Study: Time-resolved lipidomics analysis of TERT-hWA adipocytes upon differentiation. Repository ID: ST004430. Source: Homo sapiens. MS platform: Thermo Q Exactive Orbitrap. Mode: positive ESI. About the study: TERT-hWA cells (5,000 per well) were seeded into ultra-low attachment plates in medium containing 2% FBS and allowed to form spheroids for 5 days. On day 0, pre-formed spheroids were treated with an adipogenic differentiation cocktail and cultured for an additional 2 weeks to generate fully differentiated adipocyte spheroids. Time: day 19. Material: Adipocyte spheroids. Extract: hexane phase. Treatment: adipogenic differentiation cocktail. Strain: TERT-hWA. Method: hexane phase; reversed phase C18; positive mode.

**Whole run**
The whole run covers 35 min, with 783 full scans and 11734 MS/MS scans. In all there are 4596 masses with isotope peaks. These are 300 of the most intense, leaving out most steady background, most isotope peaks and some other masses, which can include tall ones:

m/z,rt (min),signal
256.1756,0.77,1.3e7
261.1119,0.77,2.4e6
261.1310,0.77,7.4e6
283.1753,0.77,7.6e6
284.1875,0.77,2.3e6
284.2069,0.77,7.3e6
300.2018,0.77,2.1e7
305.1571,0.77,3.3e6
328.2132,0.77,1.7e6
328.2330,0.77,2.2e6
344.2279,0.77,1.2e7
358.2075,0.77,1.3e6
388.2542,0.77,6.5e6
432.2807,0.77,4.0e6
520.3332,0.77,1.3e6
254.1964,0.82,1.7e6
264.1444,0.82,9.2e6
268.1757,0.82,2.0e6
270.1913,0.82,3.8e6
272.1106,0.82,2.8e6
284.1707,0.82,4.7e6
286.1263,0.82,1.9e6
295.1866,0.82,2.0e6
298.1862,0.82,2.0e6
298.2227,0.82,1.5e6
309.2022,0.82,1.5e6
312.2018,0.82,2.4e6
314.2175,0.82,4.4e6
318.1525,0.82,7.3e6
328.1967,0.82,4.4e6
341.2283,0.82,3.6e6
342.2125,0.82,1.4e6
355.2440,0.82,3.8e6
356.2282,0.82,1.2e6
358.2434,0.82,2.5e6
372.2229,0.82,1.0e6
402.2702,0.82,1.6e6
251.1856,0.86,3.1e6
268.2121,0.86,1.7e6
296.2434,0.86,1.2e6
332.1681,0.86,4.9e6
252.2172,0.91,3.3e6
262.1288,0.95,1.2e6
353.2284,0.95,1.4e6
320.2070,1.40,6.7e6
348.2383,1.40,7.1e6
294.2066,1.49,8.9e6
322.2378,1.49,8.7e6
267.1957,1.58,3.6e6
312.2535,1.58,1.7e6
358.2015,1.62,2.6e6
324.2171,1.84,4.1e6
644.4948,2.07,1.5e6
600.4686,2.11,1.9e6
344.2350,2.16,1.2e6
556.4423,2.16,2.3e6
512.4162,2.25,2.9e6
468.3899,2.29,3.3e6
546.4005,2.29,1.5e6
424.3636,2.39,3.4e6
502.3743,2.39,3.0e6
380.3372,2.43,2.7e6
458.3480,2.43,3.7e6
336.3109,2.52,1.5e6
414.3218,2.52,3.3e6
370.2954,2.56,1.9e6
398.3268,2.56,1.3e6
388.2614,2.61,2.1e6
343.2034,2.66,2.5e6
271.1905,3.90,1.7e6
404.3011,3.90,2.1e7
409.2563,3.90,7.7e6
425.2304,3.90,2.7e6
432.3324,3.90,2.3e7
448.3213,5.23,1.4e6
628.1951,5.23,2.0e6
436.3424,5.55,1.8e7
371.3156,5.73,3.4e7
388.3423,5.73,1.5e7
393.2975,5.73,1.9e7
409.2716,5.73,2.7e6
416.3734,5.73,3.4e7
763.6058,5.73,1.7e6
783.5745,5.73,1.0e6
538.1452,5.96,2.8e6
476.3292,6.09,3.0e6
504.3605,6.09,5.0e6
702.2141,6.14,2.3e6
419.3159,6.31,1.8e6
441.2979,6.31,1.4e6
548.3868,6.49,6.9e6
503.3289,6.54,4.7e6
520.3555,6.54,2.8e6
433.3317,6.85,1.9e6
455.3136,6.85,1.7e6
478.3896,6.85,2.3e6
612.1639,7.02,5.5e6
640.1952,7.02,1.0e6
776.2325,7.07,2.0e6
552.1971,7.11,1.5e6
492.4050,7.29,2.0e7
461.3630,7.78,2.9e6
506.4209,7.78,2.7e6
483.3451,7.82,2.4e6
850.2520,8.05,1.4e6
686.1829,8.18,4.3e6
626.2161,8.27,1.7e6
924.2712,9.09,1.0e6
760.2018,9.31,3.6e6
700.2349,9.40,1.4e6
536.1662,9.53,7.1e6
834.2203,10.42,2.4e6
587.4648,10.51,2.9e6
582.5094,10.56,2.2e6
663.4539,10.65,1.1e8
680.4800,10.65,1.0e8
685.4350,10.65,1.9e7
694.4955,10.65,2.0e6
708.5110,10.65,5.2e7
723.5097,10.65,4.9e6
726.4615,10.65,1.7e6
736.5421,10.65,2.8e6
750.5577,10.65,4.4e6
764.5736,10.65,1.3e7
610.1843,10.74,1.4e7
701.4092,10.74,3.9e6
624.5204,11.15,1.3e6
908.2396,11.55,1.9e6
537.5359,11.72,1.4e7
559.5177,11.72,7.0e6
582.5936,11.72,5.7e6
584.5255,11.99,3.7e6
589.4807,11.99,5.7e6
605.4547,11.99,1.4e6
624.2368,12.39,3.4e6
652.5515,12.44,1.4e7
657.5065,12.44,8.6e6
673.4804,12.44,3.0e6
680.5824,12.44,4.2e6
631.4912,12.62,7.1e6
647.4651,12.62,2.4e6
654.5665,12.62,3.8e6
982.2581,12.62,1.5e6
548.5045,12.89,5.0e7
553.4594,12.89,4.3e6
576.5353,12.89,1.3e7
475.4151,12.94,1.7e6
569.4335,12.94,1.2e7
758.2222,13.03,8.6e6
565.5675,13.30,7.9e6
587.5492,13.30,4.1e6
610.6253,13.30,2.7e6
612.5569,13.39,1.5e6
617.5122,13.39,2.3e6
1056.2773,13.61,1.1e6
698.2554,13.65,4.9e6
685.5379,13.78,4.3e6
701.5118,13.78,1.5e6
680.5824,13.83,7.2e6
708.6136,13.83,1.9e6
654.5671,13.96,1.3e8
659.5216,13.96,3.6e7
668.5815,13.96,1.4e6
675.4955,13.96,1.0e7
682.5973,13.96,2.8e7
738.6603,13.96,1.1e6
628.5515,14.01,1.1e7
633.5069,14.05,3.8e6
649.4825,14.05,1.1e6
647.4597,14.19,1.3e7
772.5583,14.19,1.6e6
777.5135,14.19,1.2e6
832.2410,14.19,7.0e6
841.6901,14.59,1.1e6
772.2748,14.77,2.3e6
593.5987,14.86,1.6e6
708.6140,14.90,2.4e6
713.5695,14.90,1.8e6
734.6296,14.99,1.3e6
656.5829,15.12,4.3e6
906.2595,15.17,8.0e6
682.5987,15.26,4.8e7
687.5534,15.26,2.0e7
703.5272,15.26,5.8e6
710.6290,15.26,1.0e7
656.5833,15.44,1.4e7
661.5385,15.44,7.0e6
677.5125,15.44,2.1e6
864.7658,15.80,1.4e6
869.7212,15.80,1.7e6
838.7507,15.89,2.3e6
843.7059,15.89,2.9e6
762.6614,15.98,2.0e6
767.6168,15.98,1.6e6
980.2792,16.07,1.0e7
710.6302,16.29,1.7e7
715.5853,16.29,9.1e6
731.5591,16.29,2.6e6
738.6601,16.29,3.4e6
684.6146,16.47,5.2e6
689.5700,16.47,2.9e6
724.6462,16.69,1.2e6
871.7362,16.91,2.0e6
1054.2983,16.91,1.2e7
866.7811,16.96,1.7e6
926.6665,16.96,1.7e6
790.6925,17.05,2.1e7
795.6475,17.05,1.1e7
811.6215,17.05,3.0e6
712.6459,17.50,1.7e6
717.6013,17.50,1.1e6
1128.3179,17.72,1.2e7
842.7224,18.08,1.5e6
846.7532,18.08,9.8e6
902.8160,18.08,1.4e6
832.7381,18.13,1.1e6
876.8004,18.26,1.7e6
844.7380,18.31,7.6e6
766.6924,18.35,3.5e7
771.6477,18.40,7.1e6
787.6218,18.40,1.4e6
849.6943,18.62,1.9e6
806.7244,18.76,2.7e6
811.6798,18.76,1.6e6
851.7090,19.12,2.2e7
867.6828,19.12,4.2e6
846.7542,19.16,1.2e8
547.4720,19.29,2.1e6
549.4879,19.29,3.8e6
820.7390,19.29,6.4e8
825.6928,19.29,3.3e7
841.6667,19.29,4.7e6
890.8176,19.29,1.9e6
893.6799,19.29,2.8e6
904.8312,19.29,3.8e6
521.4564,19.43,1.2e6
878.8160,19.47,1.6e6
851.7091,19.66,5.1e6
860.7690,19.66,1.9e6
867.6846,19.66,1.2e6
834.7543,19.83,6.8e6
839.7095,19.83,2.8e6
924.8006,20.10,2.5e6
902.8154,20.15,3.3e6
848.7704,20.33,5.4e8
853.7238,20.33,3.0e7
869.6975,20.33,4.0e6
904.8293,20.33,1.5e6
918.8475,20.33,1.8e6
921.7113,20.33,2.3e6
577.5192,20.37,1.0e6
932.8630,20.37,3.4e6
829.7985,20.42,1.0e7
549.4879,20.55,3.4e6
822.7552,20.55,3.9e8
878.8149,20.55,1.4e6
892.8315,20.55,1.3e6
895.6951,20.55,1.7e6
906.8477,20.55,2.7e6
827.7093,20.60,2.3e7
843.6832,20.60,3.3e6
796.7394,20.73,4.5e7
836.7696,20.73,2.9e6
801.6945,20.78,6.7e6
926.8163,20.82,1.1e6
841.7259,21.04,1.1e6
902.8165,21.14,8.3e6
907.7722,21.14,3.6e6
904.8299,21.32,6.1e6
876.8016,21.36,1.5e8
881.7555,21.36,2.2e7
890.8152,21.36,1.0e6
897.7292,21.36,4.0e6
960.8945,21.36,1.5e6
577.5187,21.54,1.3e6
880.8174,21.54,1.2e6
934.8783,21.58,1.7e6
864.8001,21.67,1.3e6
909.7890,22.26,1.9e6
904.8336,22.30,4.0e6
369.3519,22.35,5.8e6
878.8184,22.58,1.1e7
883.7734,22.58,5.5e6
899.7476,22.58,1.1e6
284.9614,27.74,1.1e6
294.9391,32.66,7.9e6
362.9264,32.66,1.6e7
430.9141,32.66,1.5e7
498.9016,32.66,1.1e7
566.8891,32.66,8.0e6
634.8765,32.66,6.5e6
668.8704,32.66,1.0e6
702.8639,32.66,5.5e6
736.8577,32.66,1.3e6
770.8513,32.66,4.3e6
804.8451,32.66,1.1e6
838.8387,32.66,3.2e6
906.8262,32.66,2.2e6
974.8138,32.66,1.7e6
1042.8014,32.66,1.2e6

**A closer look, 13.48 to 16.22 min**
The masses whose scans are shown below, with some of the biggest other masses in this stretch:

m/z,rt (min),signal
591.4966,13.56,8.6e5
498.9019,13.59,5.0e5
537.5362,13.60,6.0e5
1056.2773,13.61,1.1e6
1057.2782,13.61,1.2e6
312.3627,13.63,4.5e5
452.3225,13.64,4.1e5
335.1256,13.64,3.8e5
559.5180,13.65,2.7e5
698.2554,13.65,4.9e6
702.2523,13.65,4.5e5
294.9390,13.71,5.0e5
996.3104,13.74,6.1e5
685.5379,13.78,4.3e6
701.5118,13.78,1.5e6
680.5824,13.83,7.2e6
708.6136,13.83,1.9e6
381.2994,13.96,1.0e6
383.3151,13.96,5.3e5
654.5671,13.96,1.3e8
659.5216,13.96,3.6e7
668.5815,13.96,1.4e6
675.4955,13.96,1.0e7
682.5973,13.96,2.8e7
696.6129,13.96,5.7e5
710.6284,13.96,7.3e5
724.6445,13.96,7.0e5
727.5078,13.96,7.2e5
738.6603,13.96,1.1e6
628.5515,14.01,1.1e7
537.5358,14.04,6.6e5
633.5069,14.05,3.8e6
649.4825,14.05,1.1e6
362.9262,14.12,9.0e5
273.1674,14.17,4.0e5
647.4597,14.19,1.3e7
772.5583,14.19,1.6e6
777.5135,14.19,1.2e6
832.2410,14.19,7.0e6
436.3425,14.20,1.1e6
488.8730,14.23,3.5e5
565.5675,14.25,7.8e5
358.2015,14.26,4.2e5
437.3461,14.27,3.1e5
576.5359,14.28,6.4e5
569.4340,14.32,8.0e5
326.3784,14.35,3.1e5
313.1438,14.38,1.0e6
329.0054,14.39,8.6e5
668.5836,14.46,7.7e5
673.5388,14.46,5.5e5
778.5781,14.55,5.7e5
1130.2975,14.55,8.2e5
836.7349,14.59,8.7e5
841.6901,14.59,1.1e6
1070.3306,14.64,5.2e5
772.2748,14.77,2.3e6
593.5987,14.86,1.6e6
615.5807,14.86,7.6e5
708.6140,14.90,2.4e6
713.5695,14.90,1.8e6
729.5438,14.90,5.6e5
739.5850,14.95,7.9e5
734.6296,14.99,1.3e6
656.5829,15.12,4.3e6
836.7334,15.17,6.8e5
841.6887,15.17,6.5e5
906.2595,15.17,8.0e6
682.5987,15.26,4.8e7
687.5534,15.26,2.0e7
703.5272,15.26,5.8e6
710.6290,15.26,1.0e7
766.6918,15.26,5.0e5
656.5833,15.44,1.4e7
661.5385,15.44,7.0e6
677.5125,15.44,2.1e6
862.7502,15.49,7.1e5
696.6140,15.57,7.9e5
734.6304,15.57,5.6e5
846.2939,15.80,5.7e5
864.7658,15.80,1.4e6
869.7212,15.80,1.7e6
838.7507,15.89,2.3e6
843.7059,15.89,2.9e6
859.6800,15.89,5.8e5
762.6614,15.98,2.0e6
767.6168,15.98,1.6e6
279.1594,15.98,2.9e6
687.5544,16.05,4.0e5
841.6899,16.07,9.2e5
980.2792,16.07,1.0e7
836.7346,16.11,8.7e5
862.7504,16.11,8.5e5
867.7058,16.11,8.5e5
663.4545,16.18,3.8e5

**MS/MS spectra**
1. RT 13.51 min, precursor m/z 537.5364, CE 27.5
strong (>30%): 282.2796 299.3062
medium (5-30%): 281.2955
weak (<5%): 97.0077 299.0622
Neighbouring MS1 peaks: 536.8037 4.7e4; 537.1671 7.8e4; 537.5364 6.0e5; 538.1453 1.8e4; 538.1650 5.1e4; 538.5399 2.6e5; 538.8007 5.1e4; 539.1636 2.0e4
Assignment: [M+H]+ of C34H68N2O2; probably N-[2-(hexadecanoylamino)ethyl]hexadecanamide, CCCCCCCCCCCCCCCC(=O)NCCNC(=O)CCCCCCCCCCCCCCC or a near isomer. (p = 0.73). Likely class: Fatty Acyls.
Peak assignments: 281.2955 C18H37N2+; 282.2796 C18H36NO+; 299.3062 C18H39N2O+

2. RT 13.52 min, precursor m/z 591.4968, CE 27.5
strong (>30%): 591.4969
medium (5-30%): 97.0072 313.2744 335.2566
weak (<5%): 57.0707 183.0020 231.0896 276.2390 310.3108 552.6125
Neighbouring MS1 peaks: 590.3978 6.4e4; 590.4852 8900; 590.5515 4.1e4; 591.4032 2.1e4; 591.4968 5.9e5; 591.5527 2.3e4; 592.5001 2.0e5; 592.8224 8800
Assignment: Tentative composition C35H68NaO5+.
Peak assignments: 57.0707 C4H9+; 313.2744 C19H37O3+; 335.2566 C19H36NaO3+; 591.4969 C35H68NaO5+ (precursor)

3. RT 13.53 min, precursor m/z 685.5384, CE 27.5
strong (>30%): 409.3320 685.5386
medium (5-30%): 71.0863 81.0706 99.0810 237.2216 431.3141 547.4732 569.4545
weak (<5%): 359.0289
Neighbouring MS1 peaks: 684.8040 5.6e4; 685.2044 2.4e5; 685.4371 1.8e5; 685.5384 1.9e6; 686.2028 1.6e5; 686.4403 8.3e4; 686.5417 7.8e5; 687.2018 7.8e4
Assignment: Tentative composition C41H74NaO6+.
Peak assignments: 71.0863 C5H11+; 81.0706 C6H9+; 99.0810 C6H11O+; 237.2216 C16H29O+; 431.3141 C25H44NaO4+; 569.4545 C35H62NaO4+ loss of C6H12O2; 685.5386 C41H74NaO6+ (precursor)

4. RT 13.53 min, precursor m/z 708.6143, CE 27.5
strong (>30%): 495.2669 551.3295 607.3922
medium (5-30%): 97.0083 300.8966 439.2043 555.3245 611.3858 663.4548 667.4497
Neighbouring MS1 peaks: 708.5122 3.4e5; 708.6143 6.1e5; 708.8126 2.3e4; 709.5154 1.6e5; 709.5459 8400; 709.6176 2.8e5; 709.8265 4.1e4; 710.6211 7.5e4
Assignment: Tentative composition C43H82NO6+. The call may need more than this one scan. Some main peaks are unassigned, so the spectrum may be mixed.

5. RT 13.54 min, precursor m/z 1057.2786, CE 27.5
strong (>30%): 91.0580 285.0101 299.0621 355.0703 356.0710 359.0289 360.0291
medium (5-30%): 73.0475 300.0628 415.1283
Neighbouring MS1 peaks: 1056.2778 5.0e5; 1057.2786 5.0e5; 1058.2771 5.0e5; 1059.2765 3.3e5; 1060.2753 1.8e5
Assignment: Reads as siloxane background ion. (p = 0.95)

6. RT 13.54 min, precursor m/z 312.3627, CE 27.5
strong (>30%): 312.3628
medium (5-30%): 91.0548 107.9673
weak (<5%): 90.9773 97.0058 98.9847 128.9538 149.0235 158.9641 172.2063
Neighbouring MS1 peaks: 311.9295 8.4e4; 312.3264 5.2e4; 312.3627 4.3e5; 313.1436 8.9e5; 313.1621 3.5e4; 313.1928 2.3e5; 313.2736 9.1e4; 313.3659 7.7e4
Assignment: Low-mass fragments fit 172.2063 C11H26N+, 91.0548 C7H7+. Possible markers: 91.0548 (benzyl or tropylium).

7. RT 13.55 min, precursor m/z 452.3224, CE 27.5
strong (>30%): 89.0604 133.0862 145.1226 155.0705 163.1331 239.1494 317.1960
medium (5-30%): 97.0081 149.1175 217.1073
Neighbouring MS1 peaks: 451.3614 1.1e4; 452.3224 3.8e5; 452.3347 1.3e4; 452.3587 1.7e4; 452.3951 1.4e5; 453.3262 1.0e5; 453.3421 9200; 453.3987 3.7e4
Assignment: [M+NH4]+ of C22H42O8, probably Bis[2-(2-butoxyethoxy)ethyl] hexandioate, CCCCOCCOCCOC(=O)CCCCC(=O)OCCOCCOCCCC. (p = 0.71).
Peak assignments: 89.0604 C4H9O2+; 133.0862 C6H13O3+; 145.1226 C8H17O2+ (piece *CCOCCOCCCC); 149.1175 C7H17O3+; 155.0705 C8H11O3+; 163.1331 C8H19O3+ (piece *OCCOCCOCCCC); 217.1073 C10H17O5+; 239.1494 C10H23O6+
Ranked candidates for C22H42O8 [M+NH4]+: Bis[2-(2-butoxyethoxy)ethyl] hexandioate, CCCCOCCOCCOC(=O)CCCCC(=O)OCCOCCOCCCC, p=71%; other, p=29%

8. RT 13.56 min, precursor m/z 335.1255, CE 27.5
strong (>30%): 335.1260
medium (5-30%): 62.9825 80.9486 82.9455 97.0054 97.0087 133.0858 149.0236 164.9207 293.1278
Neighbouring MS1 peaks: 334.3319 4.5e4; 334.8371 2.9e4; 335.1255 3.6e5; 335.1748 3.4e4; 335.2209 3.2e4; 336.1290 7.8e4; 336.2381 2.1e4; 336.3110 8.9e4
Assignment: Composition C19H20NaO4+; not identified further. Another ion of the same compound would help confirm this.

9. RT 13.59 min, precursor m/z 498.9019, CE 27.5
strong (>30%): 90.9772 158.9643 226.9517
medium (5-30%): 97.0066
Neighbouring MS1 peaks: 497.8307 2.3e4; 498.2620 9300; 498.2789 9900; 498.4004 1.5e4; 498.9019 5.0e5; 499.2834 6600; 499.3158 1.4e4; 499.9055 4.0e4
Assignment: Reads as salt cluster ion. (p = 0.96)

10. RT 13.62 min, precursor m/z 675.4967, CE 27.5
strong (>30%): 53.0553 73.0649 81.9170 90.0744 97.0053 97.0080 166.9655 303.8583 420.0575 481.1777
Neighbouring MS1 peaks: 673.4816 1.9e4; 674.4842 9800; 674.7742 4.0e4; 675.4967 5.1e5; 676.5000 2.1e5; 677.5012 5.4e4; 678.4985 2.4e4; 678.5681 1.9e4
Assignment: Composition C39H72KO6+; not identified further. Another ion of the same compound would help confirm this. Some main peaks are unassigned, so the spectrum may be mixed.

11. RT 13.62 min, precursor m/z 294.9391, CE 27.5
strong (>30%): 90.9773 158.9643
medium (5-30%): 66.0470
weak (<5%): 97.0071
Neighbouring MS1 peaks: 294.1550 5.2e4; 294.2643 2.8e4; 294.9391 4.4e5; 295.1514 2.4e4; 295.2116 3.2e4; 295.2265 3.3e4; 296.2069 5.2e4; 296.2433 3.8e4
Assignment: Reads as salt cluster ion. (p = 0.80)

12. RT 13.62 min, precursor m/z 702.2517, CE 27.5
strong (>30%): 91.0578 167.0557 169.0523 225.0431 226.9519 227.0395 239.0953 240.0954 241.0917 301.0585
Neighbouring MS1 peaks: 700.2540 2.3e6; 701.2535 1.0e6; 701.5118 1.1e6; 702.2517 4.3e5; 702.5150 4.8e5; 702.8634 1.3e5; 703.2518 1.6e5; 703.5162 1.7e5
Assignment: No annotation. The spectrum may be mixed.

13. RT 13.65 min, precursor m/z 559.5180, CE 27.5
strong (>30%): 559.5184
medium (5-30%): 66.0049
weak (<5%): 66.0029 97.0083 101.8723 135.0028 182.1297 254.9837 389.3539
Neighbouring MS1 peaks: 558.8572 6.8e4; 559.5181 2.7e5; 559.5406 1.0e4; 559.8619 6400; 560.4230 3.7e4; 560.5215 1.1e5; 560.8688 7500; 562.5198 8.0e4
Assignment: Composition C34H68N2NaO2+; not identified further. Another ion of the same compound would help confirm this.

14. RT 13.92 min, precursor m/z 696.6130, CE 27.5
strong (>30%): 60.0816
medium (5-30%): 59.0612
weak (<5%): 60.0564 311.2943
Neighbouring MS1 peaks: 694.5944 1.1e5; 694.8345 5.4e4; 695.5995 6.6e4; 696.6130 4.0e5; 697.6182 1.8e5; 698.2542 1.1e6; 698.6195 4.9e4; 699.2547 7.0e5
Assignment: Low-mass fragments fit 60.0816 C3H10N+, 59.0612 C2H7N2+.

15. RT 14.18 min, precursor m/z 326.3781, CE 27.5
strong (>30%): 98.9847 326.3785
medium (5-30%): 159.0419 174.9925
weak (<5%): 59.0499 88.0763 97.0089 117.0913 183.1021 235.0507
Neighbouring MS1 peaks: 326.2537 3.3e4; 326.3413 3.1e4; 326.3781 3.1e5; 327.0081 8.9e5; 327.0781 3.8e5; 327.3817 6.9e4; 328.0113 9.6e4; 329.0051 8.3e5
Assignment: Tentative composition C22H48N+. The call may need more than this one scan.

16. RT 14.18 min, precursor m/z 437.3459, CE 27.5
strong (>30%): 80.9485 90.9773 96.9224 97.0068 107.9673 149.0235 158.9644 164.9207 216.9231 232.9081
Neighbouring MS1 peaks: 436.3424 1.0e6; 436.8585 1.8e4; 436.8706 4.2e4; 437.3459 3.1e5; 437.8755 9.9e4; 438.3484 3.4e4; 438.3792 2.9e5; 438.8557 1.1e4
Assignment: Composition C26H46NO4+; not identified further. What was isolated is the M+1 isotope of that ion.

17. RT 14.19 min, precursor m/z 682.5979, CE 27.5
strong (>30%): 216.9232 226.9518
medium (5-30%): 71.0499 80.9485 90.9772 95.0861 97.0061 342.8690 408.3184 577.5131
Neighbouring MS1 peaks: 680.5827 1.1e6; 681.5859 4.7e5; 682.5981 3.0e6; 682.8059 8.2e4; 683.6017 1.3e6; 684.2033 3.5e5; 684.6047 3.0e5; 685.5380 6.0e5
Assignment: Reads as inorganic or metal-containing ion. This scan alone may not settle the call. (p = 0.78)

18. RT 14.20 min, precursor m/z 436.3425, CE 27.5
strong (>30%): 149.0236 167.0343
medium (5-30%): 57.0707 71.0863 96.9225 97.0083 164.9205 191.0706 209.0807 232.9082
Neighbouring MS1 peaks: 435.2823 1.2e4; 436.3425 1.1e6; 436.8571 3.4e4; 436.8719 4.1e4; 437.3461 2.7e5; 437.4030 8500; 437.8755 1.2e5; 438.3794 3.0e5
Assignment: Tentatively Diisononyl phthalate, CC(C)CCCCCCOC(=O)c1ccccc1C(=O)OCCCCCCC(C)C or a related isomer (C26H42O4, [M+NH4]+). (p = 0.67). Likely class: Benzene and substituted derivatives.
Peak assignments: 57.0707 C4H9+; 71.0863 C5H11+; 149.0236 C8H5O3+; 167.0343 C8H7O4+; 191.0706 C11H11O3+; 209.0807 C11H13O4+
Ranked candidates for C26H42O4 [M+NH4]+: Diisononyl phthalate, CC(C)CCCCCCOC(=O)c1ccccc1C(=O)OCCCCCCC(C)C, p=26%; 3-O-pentadecyl 1-O-propyl benzene-1,3-dicarboxylate, CCCCCCCCCCCCCCCOC(=O)c1cccc(C(=O)OCCC)c1, p=3%; Dinonyl phthalate, CCCCCCCCCOC(=O)c1ccccc1C(=O)OCCCCCCCCC, p=3%; Octyl decyl phthalate, CCCCCCCCCCOC(=O)c1ccccc1C(=O)OCCCCCCCC, p=3%; other, p=65%

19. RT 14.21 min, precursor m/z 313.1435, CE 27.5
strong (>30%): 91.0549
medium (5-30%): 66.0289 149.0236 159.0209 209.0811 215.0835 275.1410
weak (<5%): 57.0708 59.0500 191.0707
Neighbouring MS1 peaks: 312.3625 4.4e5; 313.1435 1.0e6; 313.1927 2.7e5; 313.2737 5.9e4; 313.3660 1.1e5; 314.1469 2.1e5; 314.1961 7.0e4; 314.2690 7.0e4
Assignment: [M+H]+ of C19H20O4; probably Benzyl butyl phthalate, CCCCOC(=O)c1ccccc1C(=O)OCc1ccccc1 or a near isomer. (p = 0.83). Likely class: Benzene and substituted derivatives.
Peak assignments: 57.0708 C4H9+; 91.0549 C7H7+; 149.0236 C8H5O3+ loss of C11H16O; 191.0707 C11H11O3+ loss of C8H10O; 209.0811 C11H13O4+ loss of C8H8

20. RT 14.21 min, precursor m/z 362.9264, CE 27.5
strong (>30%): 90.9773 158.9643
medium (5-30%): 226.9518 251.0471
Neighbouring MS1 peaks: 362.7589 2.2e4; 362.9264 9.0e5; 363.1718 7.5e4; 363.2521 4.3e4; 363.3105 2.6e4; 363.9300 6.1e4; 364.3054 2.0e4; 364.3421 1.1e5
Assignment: Reads as salt cluster ion. (p = 0.94)

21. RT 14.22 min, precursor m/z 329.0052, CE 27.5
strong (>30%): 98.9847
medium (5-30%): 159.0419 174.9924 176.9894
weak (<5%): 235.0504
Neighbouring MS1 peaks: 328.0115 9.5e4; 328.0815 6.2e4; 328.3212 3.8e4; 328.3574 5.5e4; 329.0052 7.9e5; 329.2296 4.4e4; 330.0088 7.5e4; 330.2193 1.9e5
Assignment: Tentative composition C9H19Cl3O4P+. What was isolated is the M+2 isotope of that ion.

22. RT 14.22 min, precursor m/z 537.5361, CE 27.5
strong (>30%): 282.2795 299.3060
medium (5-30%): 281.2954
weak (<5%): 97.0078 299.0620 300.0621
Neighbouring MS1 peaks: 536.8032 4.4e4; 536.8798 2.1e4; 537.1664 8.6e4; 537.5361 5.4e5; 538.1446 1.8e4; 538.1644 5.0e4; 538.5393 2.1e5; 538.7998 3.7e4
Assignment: [M+H]+ of C34H68N2O2; probably N-[2-(hexadecanoylamino)ethyl]hexadecanamide, CCCCCCCCCCCCCCCC(=O)NCCNC(=O)CCCCCCCCCCCCCCC or a near isomer. (p = 0.73). Likely class: Fatty Acyls.
Peak assignments: 281.2954 C18H37N2+; 282.2795 C18H36NO+; 299.3060 C18H39N2O+

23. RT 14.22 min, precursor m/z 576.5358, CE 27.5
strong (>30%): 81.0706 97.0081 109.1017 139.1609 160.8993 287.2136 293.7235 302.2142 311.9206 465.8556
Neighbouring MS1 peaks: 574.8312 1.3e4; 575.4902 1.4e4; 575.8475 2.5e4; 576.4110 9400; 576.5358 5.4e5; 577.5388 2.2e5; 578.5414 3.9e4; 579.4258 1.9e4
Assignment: Tentative composition C37H70NO3+. This scan alone may not settle the call. Some main peaks are unassigned, so the spectrum may be mixed.

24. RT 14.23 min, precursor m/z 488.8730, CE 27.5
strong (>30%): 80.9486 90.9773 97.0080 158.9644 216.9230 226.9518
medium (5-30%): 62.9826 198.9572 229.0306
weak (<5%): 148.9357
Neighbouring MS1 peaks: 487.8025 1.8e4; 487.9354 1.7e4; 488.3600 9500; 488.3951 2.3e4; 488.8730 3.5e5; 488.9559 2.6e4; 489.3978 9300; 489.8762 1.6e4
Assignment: Reads as inorganic or metal-containing ion. (p = 0.80)

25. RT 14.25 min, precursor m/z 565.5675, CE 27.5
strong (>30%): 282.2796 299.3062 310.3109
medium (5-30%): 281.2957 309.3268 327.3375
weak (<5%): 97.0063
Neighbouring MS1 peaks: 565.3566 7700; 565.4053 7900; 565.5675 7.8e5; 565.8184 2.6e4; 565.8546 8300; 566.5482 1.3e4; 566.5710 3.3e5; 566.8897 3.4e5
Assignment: [M+H]+ of C36H72N2O2; probably N-[2-(hexadecanoylamino)ethyl]octadecanamide, CCCCCCCCCCCCCCCCCC(=O)NCCNC(=O)CCCCCCCCCCCCCCC or a near isomer. (p = 0.73). Likely class: Fatty Acyls.
Peak assignments: 281.2957 C18H37N2+; 282.2796 C18H36NO+; 299.3062 C18H39N2O+; 309.3268 C20H41N2+; 310.3109 C20H40NO+; 327.3375 C20H43N2O+

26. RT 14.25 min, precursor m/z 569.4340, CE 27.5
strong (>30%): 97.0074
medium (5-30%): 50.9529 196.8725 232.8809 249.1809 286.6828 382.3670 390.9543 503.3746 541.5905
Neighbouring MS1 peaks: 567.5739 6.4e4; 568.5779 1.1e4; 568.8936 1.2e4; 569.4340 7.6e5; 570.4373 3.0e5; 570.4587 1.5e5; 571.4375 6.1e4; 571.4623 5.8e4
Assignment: Composition C35H62KO3+; not identified further. Another ion of the same compound would help confirm this. Some main peaks are unassigned, so the spectrum may be mixed.

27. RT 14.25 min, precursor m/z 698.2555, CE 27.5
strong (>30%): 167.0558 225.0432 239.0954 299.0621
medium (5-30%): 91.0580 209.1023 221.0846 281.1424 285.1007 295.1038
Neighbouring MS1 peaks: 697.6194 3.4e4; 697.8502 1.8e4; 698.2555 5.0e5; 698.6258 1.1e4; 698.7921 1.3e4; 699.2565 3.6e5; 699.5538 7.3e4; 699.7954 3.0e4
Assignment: Reads as siloxane background ion. (p = 0.95)

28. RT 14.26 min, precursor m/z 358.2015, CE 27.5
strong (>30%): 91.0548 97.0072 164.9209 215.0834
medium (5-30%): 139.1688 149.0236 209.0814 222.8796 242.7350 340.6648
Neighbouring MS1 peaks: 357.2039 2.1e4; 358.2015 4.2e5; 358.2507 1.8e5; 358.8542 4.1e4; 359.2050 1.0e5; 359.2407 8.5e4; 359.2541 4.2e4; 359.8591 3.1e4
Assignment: Tentative composition C21H28NO4+. This scan alone may not settle the call. Some main peaks are unassigned, so the spectrum may be mixed.

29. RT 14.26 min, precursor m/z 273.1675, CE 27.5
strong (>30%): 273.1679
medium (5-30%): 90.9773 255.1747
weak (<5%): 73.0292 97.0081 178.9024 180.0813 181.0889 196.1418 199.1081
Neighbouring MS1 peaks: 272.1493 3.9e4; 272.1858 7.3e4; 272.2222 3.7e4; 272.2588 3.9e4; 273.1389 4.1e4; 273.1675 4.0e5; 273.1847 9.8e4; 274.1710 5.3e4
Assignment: Composition C12H26NaO5+; not identified further. Another ion of the same compound would help confirm this.

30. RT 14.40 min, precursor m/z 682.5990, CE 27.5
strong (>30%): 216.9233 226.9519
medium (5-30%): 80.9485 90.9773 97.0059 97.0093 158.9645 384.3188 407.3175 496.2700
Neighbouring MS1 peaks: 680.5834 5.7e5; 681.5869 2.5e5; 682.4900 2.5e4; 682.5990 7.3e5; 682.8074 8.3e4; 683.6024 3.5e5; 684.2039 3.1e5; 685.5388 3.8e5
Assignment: Reads as inorganic or metal-containing ion. (p = 0.80)

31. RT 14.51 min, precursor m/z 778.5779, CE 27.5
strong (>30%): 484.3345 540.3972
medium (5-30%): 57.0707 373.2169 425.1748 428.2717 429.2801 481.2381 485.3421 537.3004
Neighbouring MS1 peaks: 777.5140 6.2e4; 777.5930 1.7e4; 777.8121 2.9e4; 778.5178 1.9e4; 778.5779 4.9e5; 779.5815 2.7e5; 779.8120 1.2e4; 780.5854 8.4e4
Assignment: Low-mass fragments fit 57.0707 C4H9+.

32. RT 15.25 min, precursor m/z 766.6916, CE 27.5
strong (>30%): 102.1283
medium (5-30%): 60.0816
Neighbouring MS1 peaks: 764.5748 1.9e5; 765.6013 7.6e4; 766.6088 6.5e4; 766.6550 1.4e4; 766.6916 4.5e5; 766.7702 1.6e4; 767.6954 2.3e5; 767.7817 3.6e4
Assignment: Low-mass fragments fit 102.1283 C6H16N+, 60.0816 C3H10N+.

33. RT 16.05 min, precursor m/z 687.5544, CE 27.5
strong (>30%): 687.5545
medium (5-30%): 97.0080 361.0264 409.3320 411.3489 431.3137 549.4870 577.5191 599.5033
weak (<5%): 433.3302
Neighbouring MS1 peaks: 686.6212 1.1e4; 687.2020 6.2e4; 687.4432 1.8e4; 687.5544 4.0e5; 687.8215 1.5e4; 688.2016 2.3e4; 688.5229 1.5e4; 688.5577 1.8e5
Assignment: C41H76NaO6+; most likely C41H76O6 as [M+Na]+. No structure assigned. (p = 0.98). Likely class: Glycerolipids.
Peak assignments: 411.3489 C25H47O4+; 431.3137 C25H44NaO4+; 433.3302 C25H46NaO4+; 549.4870 C33H66NaO4+ loss of C8H10O2; 687.5545 C41H76NaO6+ (precursor)

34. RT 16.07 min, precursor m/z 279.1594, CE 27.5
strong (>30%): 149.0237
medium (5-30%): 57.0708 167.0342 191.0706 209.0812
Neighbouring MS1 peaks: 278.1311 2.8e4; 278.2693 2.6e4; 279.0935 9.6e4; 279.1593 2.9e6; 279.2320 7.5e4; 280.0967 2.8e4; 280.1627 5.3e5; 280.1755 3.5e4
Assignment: C16H23O4+; most likely C16H22O4 as [M+H]+. No structure assigned. (p = 0.96). Likely class: Benzene and substituted derivatives.
Peak assignments: 57.0708 C4H9+; 149.0237 C8H5O3+ loss of C8H18O; 167.0342 C8H7O4+ loss of C8H16; 191.0706 C11H11O3+ loss of C5H12O; 209.0812 C11H13O4+ loss of C5H10
Ranked candidates for C16H22O4 [M+H]+: 2-O-pentan-2-yl 1-O-propyl benzene-1,2-dicarboxylate, CCCOC(=O)c1ccccc1C(=O)OC(C)CCC, p=6%; Dibutyl phthalate, CCCCOC(=O)c1ccccc1C(=O)OCCCC, p=4%; Diisobutyl phthalate, CC(C)COC(=O)c1ccccc1C(=O)OCC(C)C, p=3%; other, p=87%

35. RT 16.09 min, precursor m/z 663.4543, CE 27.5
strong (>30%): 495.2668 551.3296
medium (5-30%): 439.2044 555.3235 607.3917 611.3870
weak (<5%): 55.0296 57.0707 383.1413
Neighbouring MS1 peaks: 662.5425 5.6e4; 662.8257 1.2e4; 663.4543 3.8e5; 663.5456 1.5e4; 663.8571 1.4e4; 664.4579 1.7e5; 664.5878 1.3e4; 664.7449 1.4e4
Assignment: [M+H]+, C42H63O4P, CC(C)(C)c1ccc(OP(=O)(Oc2ccc(C(C)(C)C)cc2C(C)(C)C)Oc2ccc(C(C)(C)C)cc2C(C)(C)C)c(C(C)(C)C)c1, Tris(2,4-di-tert-butylphenyl)phosphate [level 2]. Belongs to Organic phosphoric acids and derivatives.
Peak assignments: 383.1413 C22H24O4P+; 439.2044 C26H32O4P+; 495.2668 C30H40O4P+ loss of C12H24; 551.3296 C34H48O4P+ loss of C8H16; 607.3917 C38H56O4P+ loss of C4H8

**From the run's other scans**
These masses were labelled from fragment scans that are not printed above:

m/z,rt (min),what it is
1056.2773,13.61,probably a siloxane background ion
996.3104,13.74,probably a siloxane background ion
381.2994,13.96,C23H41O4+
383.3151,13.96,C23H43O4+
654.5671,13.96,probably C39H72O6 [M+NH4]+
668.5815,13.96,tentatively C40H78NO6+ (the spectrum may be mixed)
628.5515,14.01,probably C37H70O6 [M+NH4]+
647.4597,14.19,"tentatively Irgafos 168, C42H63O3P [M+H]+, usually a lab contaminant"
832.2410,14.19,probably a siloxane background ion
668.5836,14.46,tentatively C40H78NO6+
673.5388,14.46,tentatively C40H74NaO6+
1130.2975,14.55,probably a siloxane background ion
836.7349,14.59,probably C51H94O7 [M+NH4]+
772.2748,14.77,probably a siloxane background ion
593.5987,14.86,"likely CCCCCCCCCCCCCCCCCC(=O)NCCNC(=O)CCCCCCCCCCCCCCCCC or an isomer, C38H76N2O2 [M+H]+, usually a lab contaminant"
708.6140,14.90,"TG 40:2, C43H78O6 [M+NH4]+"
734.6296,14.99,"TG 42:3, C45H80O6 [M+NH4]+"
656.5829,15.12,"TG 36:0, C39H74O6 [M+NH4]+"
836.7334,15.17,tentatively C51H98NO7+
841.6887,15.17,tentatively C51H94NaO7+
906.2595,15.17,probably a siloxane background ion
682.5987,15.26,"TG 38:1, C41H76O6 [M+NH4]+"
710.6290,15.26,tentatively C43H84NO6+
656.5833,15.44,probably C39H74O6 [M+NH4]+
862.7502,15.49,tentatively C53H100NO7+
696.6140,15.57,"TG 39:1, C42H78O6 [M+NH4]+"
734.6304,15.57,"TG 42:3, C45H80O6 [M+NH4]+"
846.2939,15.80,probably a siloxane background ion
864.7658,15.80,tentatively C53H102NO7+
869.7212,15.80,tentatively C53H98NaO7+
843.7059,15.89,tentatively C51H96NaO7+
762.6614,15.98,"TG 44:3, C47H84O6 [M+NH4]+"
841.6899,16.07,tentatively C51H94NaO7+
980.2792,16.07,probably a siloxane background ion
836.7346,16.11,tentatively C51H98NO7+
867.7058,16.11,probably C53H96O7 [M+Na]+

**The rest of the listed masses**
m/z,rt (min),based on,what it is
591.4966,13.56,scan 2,tentatively C35H68NaO5+
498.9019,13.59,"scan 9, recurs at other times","probably a salt cluster ion (perhaps background, or a peak's tail)"
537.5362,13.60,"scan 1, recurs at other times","likely N-[2-(hexadecanoylamino)ethyl]hexadecanamide or an isomer, C34H68N2O2 [M+H]+, usually a lab contaminant (perhaps background, or a peak's tail)"
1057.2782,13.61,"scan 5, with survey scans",probably an isotope peak of 1056.2773
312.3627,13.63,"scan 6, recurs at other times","not assigned (perhaps background, or a peak's tail)"
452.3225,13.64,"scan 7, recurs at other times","likely Bis[2-(2-butoxyethoxy)ethyl] hexandioate, C22H42O8 [M+NH4]+, usually a lab contaminant (perhaps background, or a peak's tail)"
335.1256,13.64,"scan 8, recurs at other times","probably C19H20NaO4+ (perhaps background, or a peak's tail)"
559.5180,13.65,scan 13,probably C34H68N2NaO2+
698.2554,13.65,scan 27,probably a siloxane background ion
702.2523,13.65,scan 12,not assigned
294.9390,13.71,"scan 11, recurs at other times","probably a salt cluster ion (perhaps background, or a peak's tail)"
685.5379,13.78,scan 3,"tentatively C41H74NaO6+, which with 680.5824 and 701.5118 fits [M+Na]+ of C41H74O6"
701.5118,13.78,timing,probably [M+K]+ of the molecule that gives 685.5379 (tentatively C41H74O6)
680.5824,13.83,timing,probably [M+NH4]+ of the molecule that gives 685.5379 (tentatively C41H74O6)
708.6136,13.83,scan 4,tentatively C43H82NO6+ (the spectrum may be mixed)
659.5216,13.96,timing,probably [M+Na]+ of the molecule that gives 654.5671 (C39H72O6)
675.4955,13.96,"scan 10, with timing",probably [M+K]+ of the molecule that gives 654.5671 (C39H72O6)
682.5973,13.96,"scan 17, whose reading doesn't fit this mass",not assigned
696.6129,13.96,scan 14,not assigned
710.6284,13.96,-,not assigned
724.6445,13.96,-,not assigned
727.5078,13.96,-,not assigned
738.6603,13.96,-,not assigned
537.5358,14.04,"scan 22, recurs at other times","likely N-[2-(hexadecanoylamino)ethyl]hexadecanamide or an isomer, C34H68N2O2 [M+H]+, usually a lab contaminant (perhaps background, or a peak's tail)"
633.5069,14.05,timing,probably [M+Na]+ of the molecule that gives 628.5515 (C37H70O6)
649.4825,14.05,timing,probably [M+K]+ of the molecule that gives 628.5515 (C37H70O6)
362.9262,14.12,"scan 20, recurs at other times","probably a salt cluster ion (perhaps background, or a peak's tail)"
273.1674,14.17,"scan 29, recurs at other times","probably C12H26NaO5+ (perhaps background, or a peak's tail)"
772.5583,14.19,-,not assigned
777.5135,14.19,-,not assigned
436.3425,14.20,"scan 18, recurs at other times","tentatively Diisononyl phthalate or an isomer, C26H42O4 [M+NH4]+, usually a lab contaminant (perhaps background, or a peak's tail)"
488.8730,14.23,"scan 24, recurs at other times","probably an inorganic or metal-containing ion (perhaps background, or a peak's tail)"
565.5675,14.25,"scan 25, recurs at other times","likely N-[2-(hexadecanoylamino)ethyl]octadecanamide or an isomer, C36H72N2O2 [M+H]+, usually a lab contaminant (perhaps background, or a peak's tail)"
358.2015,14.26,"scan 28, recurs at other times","tentatively C21H28NO4+ (the spectrum may be mixed) (perhaps background, or a peak's tail)"
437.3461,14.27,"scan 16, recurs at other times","perhaps an isotope peak of C26H46NO4+ (perhaps background, or a peak's tail)"
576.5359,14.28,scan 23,tentatively C37H70NO3+ (the spectrum may be mixed)
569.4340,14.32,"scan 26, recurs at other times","probably C35H62KO3+ (the spectrum may be mixed) (perhaps background, or a peak's tail)"
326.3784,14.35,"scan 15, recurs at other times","tentatively C22H48N+ (perhaps background, or a peak's tail)"
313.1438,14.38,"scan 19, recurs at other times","likely Benzyl butyl phthalate or an isomer, C19H20O4 [M+H]+, usually a lab contaminant (perhaps background, or a peak's tail)"
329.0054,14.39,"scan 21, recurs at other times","perhaps an isotope peak of C9H19Cl3O4P+ (perhaps background, or a peak's tail)"
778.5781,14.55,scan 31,not assigned
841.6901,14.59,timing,probably [M+Na]+ of the molecule that gives 836.7349 (C51H94O7)
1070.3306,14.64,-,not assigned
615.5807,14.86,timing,"probably [M+Na]+ of the molecule that gives 593.5987 (C38H76N2O2), usually a lab contaminant"
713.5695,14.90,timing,probably [M+Na]+ of the molecule that gives 708.6140 (TG 40:2)
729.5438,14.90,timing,probably [M+K]+ of the molecule that gives 708.6140 (TG 40:2)
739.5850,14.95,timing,probably [M+Na]+ of the molecule that gives 734.6296 (TG 42:3)
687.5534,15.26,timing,probably [M+Na]+ of the molecule that gives 682.5987 (TG 38:1)
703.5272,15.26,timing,probably [M+K]+ of the molecule that gives 682.5987 (TG 38:1)
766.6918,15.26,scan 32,not assigned
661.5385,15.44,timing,probably [M+Na]+ of the molecule that gives 656.5833 (C39H74O6)
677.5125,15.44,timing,probably [M+K]+ of the molecule that gives 656.5833 (C39H74O6)
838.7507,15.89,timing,probably [M+NH4]+ of the molecule that gives 843.7059 (tentatively C51H96O7)
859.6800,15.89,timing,probably [M+K]+ of the molecule that gives 843.7059 (tentatively C51H96O7)
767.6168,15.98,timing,probably [M+Na]+ of the molecule that gives 762.6614 (TG 44:3)
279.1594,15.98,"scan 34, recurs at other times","probably C16H22O4 [M+H]+ (perhaps background, or a peak's tail)"
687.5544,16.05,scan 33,probably C41H76O6 [M+Na]+
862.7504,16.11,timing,probably [M+NH4]+ of the molecule that gives 867.7058 (C53H96O7)
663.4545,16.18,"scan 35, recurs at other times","putatively Tris(2,4-di-tert-butylphenyl)phosphate, C42H63O4P [M+H]+, usually a lab contaminant (perhaps background, or a peak's tail)"

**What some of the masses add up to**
- At 13.78 min, 3 masses probably come from one molecule, C41H74O6: 685.5379 [M+Na]+, 680.5824 [M+NH4]+ and 701.5118 [M+K]+.
- At 13.96 min, 3 masses probably come from one molecule, C39H72O6: 654.5671 [M+NH4]+, 659.5216 [M+Na]+ and 675.4955 [M+K]+.
- At 14.01 min, 3 masses probably come from one molecule, C37H70O6: 628.5515 [M+NH4]+, 633.5069 [M+Na]+ and 649.4825 [M+K]+.
- At 14.59 min, 2 masses probably come from one molecule, C51H94O7: 836.7349 [M+NH4]+ and 841.6901 [M+Na]+.
- At 14.86 min, 2 masses probably come from one molecule, likely CCCCCCCCCCCCCCCCCC(=O)NCCNC(=O)CCCCCCCCCCCCCCCCC or an isomer (C38H76N2O2), usually a lab contaminant: 593.5987 [M+H]+ and 615.5807 [M+Na]+.
- At 14.90 min, 3 masses probably come from one molecule, TG 40:2 (C43H78O6): 708.6140 [M+NH4]+, 713.5695 [M+Na]+ and 729.5438 [M+K]+.
- At 14.99 min, 2 masses probably come from one molecule, TG 42:3 (C45H80O6): 734.6296 [M+NH4]+ and 739.5850 [M+Na]+.
- At 15.26 min, 3 masses probably come from one molecule, TG 38:1 (C41H76O6): 682.5987 [M+NH4]+, 687.5534 [M+Na]+ and 703.5272 [M+K]+.
- At 15.44 min, 3 masses probably come from one molecule, C39H74O6: 656.5833 [M+NH4]+, 661.5385 [M+Na]+ and 677.5125 [M+K]+.
- At 15.89 min, 3 masses probably come from one molecule, C51H96O7: 843.7059 [M+Na]+, 838.7507 [M+NH4]+ and 859.6800 [M+K]+.
- At 15.98 min, 2 masses probably come from one molecule, TG 44:3 (C47H84O6): 762.6614 [M+NH4]+ and 767.6168 [M+Na]+.
- At 16.11 min, 2 masses probably come from one molecule, C53H96O7: 867.7058 [M+Na]+ and 862.7504 [M+NH4]+.